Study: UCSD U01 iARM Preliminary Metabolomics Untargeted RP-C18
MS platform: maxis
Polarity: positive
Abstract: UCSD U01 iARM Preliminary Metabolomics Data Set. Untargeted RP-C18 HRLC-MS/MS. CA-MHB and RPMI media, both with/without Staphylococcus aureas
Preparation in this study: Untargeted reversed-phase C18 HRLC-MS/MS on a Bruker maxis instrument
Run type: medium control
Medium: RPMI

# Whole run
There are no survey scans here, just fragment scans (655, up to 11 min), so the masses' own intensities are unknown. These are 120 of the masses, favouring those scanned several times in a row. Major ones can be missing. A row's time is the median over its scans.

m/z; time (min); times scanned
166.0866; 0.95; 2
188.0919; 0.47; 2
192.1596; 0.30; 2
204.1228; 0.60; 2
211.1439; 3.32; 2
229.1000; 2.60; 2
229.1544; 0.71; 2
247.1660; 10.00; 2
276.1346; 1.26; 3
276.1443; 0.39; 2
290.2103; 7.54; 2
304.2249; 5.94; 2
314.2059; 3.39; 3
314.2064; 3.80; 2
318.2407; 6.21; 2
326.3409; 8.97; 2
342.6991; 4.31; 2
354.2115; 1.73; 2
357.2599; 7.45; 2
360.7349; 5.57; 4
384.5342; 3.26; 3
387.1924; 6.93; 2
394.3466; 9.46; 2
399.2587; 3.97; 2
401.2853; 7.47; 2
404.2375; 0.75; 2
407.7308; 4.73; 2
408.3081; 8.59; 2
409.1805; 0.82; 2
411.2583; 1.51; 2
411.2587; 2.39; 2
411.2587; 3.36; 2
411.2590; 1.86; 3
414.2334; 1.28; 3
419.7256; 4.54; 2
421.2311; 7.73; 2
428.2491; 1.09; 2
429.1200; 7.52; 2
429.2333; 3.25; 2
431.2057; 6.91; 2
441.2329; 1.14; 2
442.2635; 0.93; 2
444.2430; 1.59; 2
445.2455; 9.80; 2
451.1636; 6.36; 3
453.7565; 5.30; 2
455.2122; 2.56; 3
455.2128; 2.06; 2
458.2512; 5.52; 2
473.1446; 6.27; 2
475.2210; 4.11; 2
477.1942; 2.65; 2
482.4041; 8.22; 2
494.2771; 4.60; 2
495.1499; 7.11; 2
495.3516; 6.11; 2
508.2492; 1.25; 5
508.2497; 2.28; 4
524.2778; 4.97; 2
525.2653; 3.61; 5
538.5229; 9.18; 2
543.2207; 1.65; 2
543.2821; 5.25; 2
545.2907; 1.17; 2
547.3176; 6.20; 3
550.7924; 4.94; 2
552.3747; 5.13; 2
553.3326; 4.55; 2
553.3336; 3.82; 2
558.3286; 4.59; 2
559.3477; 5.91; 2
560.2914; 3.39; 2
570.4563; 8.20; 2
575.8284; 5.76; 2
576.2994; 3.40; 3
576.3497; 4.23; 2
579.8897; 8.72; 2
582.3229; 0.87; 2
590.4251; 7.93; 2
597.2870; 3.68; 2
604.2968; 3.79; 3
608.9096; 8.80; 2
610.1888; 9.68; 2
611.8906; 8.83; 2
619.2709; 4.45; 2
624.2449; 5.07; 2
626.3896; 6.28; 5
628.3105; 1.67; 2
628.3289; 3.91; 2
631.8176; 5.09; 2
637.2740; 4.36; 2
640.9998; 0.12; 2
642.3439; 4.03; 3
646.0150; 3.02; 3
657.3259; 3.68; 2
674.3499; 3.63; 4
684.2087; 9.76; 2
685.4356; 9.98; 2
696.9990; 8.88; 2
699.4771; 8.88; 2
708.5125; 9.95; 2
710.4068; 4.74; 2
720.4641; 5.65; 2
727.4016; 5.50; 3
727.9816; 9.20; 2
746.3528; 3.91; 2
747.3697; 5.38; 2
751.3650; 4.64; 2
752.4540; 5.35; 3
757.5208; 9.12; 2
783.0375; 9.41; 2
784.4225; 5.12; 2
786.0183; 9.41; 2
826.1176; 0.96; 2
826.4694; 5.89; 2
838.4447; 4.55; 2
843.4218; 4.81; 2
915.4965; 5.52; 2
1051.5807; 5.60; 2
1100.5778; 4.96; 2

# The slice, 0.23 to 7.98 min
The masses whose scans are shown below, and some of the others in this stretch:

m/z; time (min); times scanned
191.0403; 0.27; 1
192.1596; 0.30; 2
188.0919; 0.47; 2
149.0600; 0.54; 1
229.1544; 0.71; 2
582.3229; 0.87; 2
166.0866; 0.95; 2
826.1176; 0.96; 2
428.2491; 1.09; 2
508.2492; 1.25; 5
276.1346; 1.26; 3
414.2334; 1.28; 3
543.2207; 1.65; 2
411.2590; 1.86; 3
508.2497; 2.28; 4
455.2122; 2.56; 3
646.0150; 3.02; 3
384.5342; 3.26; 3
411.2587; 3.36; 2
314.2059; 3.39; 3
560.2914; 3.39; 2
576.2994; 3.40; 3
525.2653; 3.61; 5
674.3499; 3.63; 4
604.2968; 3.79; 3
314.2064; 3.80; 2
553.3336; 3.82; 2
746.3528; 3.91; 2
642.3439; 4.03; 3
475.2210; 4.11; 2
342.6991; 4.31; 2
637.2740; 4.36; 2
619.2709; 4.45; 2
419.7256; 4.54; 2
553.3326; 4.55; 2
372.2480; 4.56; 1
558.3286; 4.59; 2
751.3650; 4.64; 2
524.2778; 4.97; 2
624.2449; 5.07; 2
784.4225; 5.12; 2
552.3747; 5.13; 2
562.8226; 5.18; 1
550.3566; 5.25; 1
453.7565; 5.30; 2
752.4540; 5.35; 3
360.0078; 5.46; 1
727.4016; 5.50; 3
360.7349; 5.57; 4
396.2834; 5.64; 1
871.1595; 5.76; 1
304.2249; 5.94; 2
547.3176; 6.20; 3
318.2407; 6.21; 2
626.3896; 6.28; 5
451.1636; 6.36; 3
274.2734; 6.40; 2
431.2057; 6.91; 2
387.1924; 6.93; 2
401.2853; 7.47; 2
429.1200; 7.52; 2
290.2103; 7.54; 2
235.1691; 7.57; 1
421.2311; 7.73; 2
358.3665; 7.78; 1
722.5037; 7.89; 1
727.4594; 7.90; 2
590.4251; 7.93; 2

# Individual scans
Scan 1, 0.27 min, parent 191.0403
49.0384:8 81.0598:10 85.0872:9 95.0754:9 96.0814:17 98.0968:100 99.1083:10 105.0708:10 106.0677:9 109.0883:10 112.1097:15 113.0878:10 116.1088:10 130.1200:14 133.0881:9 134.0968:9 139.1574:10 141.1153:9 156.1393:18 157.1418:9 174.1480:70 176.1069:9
No formula scored well. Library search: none.

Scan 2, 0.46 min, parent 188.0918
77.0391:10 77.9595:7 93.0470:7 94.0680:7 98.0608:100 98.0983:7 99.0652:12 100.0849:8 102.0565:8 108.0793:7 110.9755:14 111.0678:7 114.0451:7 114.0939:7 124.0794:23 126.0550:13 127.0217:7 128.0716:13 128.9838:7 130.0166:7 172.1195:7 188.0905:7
Likely formula C8H13NO4 ([M+H]+, ion C8H14NO4+).
Peak assignments:
m/z 77.0391 C6H5+
m/z 98.0608 C5H8NO+
m/z 98.0983 C6H12N+
m/z 102.0565 C4H8NO2+
m/z 126.0550 C6H8NO2+
m/z 128.0716 C6H10NO2+
m/z 188.0905 C8H14NO4+ precursor

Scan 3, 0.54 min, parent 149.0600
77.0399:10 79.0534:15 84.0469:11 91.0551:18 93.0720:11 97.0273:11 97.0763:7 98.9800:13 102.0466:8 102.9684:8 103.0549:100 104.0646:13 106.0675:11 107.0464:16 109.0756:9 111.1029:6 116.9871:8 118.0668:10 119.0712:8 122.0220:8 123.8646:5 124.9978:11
Likely formula C9H8O2 ([M+H]+, ion C9H9O2+).
Peak assignments:
m/z 77.0399 C6H5+
m/z 79.0534 C6H7+
m/z 91.0551 C7H7+
m/z 93.0720 C7H9+
m/z 97.0273 C5H5O2+
m/z 103.0549 C8H7+

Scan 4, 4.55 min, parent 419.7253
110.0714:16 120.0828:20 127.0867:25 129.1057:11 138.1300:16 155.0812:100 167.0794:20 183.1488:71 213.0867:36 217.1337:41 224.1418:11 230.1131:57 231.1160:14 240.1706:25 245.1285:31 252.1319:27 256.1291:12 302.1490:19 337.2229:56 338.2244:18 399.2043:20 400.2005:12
Low-mass fragments fit 138.1300 C9H16N+. No formula scored well. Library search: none.

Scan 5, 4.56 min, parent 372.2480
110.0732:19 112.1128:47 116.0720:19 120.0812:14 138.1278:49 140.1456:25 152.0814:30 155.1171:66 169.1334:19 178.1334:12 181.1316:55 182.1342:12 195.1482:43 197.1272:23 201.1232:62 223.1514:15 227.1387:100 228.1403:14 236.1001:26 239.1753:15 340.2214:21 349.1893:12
Losses from the precursor: CH4O to 340.2214. Low-mass fragments fit 140.1456 C9H18N+, 116.0720 C5H10NO2+, 112.1128 C7H14N+. Candidate ion formulas, none certain: C18H34N3O5+, score 0.16. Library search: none.

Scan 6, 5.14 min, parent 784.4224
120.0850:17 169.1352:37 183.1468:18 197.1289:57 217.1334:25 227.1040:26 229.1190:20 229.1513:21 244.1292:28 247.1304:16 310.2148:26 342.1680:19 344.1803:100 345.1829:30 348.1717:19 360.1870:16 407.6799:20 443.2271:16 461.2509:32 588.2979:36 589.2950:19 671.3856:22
Likely formula C39H57N7O10 ([M+H]+, ion C39H58N7O10+). Likely class: Carboxylic acids and derivatives. A better scan would help confirm this.
Peak assignments:
m/z 169.1352 C9H17N2O+
m/z 197.1289 C10H17N2O2+
m/z 217.1334 C13H17N2O+
Possible structures for C39H57N7O10 [M+H]+ (probability):
CC(C)C(NC(=O)C(CCC(=O)O)NC(=O)C1CCCN1C(=O)C(Cc1ccccc1)NC(=O)C1CCCN1C(=O)C(NC(=O)C1CCCN1)C(C)C)C(=O)O (in silico) (6%)
CC(C)C(N)C(=O)N1CCCC1C(=O)N1CCCC1C(=O)NC(Cc1ccccc1)C(=O)N1CCCC1C(=O)NC(CCC(=O)O)C(=O)NC(C(=O)O)C(C)C (in silico) (4%)
none of these (90%)

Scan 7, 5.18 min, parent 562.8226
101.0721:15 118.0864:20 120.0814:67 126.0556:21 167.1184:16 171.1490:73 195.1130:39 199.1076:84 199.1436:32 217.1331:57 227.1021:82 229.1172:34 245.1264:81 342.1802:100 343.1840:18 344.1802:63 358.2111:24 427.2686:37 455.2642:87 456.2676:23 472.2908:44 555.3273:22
Low-mass fragments fit 118.0864 C5H12NO2+, 101.0721 C4H9N2O+. No formula scored well. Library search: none.

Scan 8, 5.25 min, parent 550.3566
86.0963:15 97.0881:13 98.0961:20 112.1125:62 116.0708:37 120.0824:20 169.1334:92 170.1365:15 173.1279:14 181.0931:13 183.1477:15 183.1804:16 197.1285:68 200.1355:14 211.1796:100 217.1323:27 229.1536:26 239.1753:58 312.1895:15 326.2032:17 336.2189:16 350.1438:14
Likely formula C28H47N5O6 ([M+H]+, ion C28H48N5O6+). A better scan would help confirm this.
Peak assignments:
m/z 86.0963 C5H12N+
m/z 98.0961 C6H12N+
m/z 112.1125 C7H14N+
m/z 116.0708 C5H10NO2+
m/z 120.0824 C8H10N+
m/z 169.1334 C9H17N2O+
m/z 181.0931 C4H13N4O4+
m/z 197.1285 C10H17N2O2+
m/z 229.1536 C11H21N2O3+
m/z 239.1753 C13H23N2O2+
m/z 326.2032 C11H28N5O6+
m/z 336.2189 C19H30NO4+
m/z 350.1438 C15H20N5O5+

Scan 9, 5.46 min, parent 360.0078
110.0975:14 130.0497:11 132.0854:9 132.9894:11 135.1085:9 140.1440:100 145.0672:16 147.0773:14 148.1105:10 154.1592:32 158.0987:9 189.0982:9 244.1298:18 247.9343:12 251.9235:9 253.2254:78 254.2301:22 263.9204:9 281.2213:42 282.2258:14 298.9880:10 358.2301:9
Low-mass fragments fit 154.1592 C10H20N+, 140.1440 C9H18N+, 110.0975 C7H12N+. No formula scored well. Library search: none.

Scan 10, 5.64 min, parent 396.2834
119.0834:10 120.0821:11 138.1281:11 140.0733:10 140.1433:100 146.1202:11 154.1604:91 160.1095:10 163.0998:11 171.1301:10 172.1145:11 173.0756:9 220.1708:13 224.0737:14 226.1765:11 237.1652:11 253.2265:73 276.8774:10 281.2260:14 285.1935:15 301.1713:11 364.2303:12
Low-mass fragments fit 154.1604 C10H20N+, 140.1433 C9H18N+. No formula scored well. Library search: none.

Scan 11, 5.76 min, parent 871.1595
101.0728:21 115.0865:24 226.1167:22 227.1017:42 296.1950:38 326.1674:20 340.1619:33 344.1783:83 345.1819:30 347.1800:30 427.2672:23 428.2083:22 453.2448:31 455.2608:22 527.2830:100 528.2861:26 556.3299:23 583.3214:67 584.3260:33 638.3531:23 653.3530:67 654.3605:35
Low-mass fragments fit 115.0865 C5H11N2O+, 101.0728 C4H9N2O+. No formula scored well. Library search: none.

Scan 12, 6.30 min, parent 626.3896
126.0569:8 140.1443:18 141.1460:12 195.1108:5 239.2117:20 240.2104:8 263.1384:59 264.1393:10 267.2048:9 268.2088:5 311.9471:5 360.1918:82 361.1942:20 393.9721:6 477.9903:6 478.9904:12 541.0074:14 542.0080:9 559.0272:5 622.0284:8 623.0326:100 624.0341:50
Tentative composition C34H52N5O6+.

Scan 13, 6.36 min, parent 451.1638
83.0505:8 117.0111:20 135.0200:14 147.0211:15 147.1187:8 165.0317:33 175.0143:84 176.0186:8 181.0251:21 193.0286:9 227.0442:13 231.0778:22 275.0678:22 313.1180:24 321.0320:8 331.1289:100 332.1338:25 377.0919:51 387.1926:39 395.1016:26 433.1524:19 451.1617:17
Tentative composition C19H33O8P2+.
Peak assignments:
m/z 83.0505 C5H7O+
m/z 135.0200 C4H8O3P+
m/z 147.0211 C5H8O3P+
m/z 147.1187 C11H15+
m/z 165.0317 C5H10O4P+
m/z 175.0143 C6H8O4P+
m/z 181.0251 C5H10O5P+
m/z 231.0778 C10H16O4P+
m/z 313.1180 C15H22O5P+
m/z 321.0320 C11H15O7P2+
m/z 377.0919 C15H23O7P2+
m/z 395.1016 C15H25O8P2+
m/z 433.1524 C19H31O7P2+
m/z 451.1617 C19H33O8P2+ precursor

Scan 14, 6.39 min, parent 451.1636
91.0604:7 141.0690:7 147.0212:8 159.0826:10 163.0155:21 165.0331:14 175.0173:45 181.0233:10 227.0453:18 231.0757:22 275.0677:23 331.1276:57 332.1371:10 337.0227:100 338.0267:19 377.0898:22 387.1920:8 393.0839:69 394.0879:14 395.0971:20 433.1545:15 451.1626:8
Losses from the precursor: H2O to 433.1545. Candidate ion formulas, none certain: C23H23N4O6+, score 0.16. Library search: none.

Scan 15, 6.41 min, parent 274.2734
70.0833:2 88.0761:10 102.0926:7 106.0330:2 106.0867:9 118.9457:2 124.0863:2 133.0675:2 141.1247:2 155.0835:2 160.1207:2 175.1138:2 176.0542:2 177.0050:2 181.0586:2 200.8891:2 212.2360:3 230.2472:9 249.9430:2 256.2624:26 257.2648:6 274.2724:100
Likely formula C16H35NO2 ([M+H]+, ion C16H36NO2+).
Peak assignments:
m/z 88.0761 C4H10NO+
m/z 102.0926 C5H12NO+
m/z 106.0867 C4H12NO2+
m/z 212.2360 C14H30N+
m/z 230.2472 C14H32NO+
m/z 256.2624 C16H34NO+
m/z 274.2724 C16H36NO2+ precursor
Possible structures (probability):
Lauryldiethanolamine, CCCCCCCCCCCCN(CCO)CCO as [M+H]+ (35%)
Palmitic acid, CCCCCCCCCCCCCCCC(=O)O as [M+NH4]+ (14%)
none of these (51%)

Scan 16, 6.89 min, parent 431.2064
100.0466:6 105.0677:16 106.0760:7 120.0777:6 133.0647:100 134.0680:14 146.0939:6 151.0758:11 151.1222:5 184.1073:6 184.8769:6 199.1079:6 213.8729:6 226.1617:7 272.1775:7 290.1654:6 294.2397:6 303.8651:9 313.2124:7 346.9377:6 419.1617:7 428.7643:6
Tentative composition C24H31O7+. A better scan would help confirm this.
Peak assignments:
m/z 133.0647 C9H9O+
m/z 151.0758 C9H11O2+

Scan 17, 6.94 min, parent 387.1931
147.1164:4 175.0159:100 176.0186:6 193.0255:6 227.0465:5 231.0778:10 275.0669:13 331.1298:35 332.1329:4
Tentative composition C19H32O6P+.
Peak assignments:
m/z 147.1164 C11H15+
m/z 175.0159 C6H8O4P+
m/z 193.0255 C6H10O5P+
m/z 227.0465 C10H12O4P+
m/z 231.0778 C10H16O4P+
m/z 275.0669 C11H16O6P+
m/z 331.1298 C15H24O6P+
Possible structures for C19H31O6P [M+H]+ (probability):
CC(C)(C)c1ccc(OP2(=O)OCC(CO)(CO)CO2)c(C(C)(C)C)c1 (in silico) (18%)
none of these (82%)

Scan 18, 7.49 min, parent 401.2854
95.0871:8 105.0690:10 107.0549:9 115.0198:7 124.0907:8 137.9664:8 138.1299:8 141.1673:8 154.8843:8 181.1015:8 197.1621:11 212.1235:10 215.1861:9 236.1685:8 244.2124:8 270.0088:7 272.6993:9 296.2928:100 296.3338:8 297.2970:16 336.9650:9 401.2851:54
Low-mass fragments fit 138.1299 C9H16N+, 95.0871 C7H11+. No formula scored well. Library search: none.

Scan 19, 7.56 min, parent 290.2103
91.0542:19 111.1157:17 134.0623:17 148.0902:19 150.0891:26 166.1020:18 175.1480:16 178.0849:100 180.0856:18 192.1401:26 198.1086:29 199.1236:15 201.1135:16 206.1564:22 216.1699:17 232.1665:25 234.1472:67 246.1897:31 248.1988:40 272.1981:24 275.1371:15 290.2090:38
Tentative composition C18H28NO2+. A better scan would help confirm this.

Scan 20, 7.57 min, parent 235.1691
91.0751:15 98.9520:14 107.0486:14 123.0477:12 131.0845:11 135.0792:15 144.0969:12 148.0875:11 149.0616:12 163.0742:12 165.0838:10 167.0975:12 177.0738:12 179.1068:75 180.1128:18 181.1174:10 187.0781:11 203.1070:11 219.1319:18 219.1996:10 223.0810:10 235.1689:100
Tentative composition C15H23O2+.

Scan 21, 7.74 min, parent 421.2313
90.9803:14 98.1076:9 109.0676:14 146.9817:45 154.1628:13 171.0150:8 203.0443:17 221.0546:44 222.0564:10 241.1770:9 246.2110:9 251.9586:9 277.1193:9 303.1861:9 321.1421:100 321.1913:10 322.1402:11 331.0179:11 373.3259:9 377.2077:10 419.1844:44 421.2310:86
Tentatively Tri(butoxyethyl)phosphate, CCCCOCCOP(=O)(OCCOCCCC)OCCOCCCC (C18H39O7P, [M+Na]+). Likely class: Organic phosphoric acids and derivatives.
Peak assignments:
m/z 146.9817 C2H5NaO4P+
m/z 203.0443 C6H13NaO4P+
m/z 241.1770 C12H26NaO3+
m/z 277.1193 C10H23NaO5P+
m/z 321.1421 C12H27NaO6P+
m/z 421.2310 C18H39NaO7P+ precursor
Possible structures for C18H39O7P [M+Na]+ (probability):
Tri(butoxyethyl)phosphate, CCCCOCCOP(=O)(OCCOCCCC)OCCOCCCC (64%)
none of these (36%)

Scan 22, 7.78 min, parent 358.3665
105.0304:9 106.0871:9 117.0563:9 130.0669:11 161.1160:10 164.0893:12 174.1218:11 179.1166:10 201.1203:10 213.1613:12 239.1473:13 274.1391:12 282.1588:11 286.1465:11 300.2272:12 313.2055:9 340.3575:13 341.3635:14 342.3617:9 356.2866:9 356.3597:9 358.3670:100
Tentative composition C22H48NO2+.

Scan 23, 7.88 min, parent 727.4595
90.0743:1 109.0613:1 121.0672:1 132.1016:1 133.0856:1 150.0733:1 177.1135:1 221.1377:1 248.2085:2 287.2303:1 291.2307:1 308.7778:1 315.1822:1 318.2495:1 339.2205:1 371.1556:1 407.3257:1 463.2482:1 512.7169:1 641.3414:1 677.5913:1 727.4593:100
Tentative composition C37H68NaO12+. This ion alone may not settle the call.

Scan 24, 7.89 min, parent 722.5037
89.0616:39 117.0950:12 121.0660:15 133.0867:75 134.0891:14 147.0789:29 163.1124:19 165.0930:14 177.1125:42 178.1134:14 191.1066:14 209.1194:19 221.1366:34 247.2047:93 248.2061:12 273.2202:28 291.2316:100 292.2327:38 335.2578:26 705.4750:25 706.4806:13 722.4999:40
Tentatively CCCCCCCCCc1ccc(OCCOCCOCCOCCOCCOCCOCCOCCOCCOCCOCCO)cc1 or a related isomer (C37H68O12, [M+NH4]+).
Peak assignments:
m/z 89.0616 C4H9O2+
m/z 121.0660 C8H9O+
m/z 133.0867 C6H13O3+
m/z 163.1124 C11H15O+
m/z 165.0930 C10H13O2+
m/z 177.1125 C8H17O4+
m/z 191.1066 C12H15O2+
m/z 209.1194 C12H17O3+
m/z 247.2047 C17H27O+
m/z 273.2202 C19H29O+
m/z 291.2316 C19H31O2+
m/z 335.2578 C21H35O3+
m/z 705.4750 C37H69O12+
m/z 706.4806 C36H68NO12+
m/z 722.4999 C37H72NO12+ precursor
Possible structures for C37H68O12 [M+NH4]+ (probability):
CCCCCCCCCc1ccc(OCCOCCOCCOCCOCCOCCOCCOCCOCCOCCOCCO)cc1 (27%)
CCCCCCC(C)(C)c1ccc(OCCOCCOCCOCCOCCOCCOCCOCCOCCOCCOCCO)cc1 (14%)
CCC(C)CCC(CC)c1ccc(OCCOCCOCCOCCOCCOCCOCCOCCOCCOCCOCCO)cc1 (3%)
none of these (56%)

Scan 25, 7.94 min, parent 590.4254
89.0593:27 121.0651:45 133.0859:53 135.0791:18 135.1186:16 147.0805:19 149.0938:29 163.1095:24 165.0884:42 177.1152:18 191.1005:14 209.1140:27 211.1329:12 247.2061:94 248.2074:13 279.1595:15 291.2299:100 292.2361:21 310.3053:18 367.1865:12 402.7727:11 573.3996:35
Tentatively CCCCCCCCCc1ccc(OCCOCCOCCOCCOCCOCCOCCOCCO)cc1 or a related isomer (C31H56O9, [M+NH4]+). Likely class: Benzene and substituted derivatives.
Peak assignments:
m/z 121.0651 C8H9O+
m/z 135.0791 C9H11O+
m/z 135.1186 C10H15+
m/z 147.0805 C10H11O+
m/z 211.1329 C12H19O3+
m/z 247.2061 C17H27O+
m/z 279.1595 C16H23O4+
m/z 291.2299 C19H31O2+
m/z 573.3996 C31H57O9+
Possible structures for C31H56O9 [M+NH4]+ (probability):
CCCCCCC(C)(C)c1ccc(OCCOCCOCCOCCOCCOCCOCCOCCO)cc1 (19%)
CCCCCCCCCc1ccc(OCCOCCOCCOCCOCCOCCOCCOCCO)cc1 (19%)
none of these (62%)

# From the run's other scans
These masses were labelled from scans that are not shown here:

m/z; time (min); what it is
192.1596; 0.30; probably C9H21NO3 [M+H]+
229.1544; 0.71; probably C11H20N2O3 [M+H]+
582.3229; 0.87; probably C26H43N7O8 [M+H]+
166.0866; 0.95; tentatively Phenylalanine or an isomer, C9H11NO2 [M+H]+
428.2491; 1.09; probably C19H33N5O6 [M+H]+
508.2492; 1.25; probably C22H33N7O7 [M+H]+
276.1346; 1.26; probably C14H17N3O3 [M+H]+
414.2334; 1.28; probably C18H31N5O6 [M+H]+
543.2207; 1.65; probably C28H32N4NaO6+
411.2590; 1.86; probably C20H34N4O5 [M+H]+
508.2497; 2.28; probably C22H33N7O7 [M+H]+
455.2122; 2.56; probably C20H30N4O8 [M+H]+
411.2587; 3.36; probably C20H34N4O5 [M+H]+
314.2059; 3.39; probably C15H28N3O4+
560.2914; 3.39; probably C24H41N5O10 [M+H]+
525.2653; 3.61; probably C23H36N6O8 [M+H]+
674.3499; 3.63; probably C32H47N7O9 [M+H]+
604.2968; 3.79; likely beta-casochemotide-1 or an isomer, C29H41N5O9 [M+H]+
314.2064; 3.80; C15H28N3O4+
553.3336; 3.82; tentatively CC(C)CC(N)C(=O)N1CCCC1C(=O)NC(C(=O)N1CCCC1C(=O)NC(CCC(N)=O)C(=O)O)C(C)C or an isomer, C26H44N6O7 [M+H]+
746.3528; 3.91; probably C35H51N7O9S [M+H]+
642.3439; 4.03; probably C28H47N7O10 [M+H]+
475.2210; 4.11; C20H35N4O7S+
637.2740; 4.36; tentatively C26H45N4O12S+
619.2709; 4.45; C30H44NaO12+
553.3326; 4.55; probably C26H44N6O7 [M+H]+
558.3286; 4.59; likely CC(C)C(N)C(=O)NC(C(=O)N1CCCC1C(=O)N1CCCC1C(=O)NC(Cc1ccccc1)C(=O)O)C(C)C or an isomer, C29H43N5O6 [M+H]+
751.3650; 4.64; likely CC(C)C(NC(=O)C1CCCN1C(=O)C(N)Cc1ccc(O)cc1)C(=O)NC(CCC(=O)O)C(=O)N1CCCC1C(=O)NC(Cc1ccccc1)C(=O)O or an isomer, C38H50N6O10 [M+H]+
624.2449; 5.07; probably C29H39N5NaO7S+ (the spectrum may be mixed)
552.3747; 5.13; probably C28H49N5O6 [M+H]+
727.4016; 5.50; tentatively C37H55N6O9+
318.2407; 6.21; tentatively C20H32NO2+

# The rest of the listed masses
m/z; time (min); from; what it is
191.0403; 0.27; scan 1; unknown
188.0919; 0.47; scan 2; probably C8H13NO4 [M+H]+
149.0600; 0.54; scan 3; probably C9H8O2 [M+H]+
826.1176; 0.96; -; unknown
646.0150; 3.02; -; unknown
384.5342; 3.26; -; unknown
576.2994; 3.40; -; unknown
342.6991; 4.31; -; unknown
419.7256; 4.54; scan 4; unknown
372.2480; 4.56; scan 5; unknown
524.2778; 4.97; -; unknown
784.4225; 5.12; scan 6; probably C39H57N7O10 [M+H]+
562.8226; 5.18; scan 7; unknown
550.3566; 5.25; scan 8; probably C28H47N5O6 [M+H]+
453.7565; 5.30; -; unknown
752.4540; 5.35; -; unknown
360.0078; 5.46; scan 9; unknown
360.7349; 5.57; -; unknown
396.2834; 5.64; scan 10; unknown
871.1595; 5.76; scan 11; unknown
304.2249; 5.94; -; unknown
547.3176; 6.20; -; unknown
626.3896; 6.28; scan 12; tentatively C34H52N5O6+
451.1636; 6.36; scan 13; tentatively C19H33O8P2+
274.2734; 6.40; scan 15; probably C16H35NO2 [M+H]+
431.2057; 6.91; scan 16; tentatively C24H31O7+
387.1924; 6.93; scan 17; tentatively C19H32O6P+
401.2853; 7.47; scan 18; unknown
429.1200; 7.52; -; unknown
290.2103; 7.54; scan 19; tentatively C18H28NO2+
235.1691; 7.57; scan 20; tentatively C15H23O2+
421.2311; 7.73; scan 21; tentatively Tri(butoxyethyl)phosphate, C18H39O7P [M+Na]+, usually a lab contaminant
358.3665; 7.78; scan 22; tentatively C22H48NO2+
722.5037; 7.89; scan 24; tentatively CCCCCCCCCc1ccc(OCCOCCOCCOCCOCCOCCOCCOCCOCCOCCOCCO)cc1 or an isomer, C37H68O12 [M+NH4]+, usually a lab contaminant
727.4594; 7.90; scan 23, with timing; probably [M+Na]+ of the molecule that gives 722.5037 (C37H68O12), usually a lab contaminant
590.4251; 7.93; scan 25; tentatively CCCCCCCCCc1ccc(OCCOCCOCCOCCOCCOCCOCCOCCO)cc1 or an isomer, C31H56O9 [M+NH4]+, usually a lab contaminant

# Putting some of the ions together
- At 7.89 min, 2 masses probably come from one molecule, tentatively CCCCCCCCCc1ccc(OCCOCCOCCOCCOCCOCCOCCOCCOCCOCCOCCO)cc1 or an isomer (C37H68O12), usually a lab contaminant: 722.5037 [M+NH4]+ and 727.4594 [M+Na]+.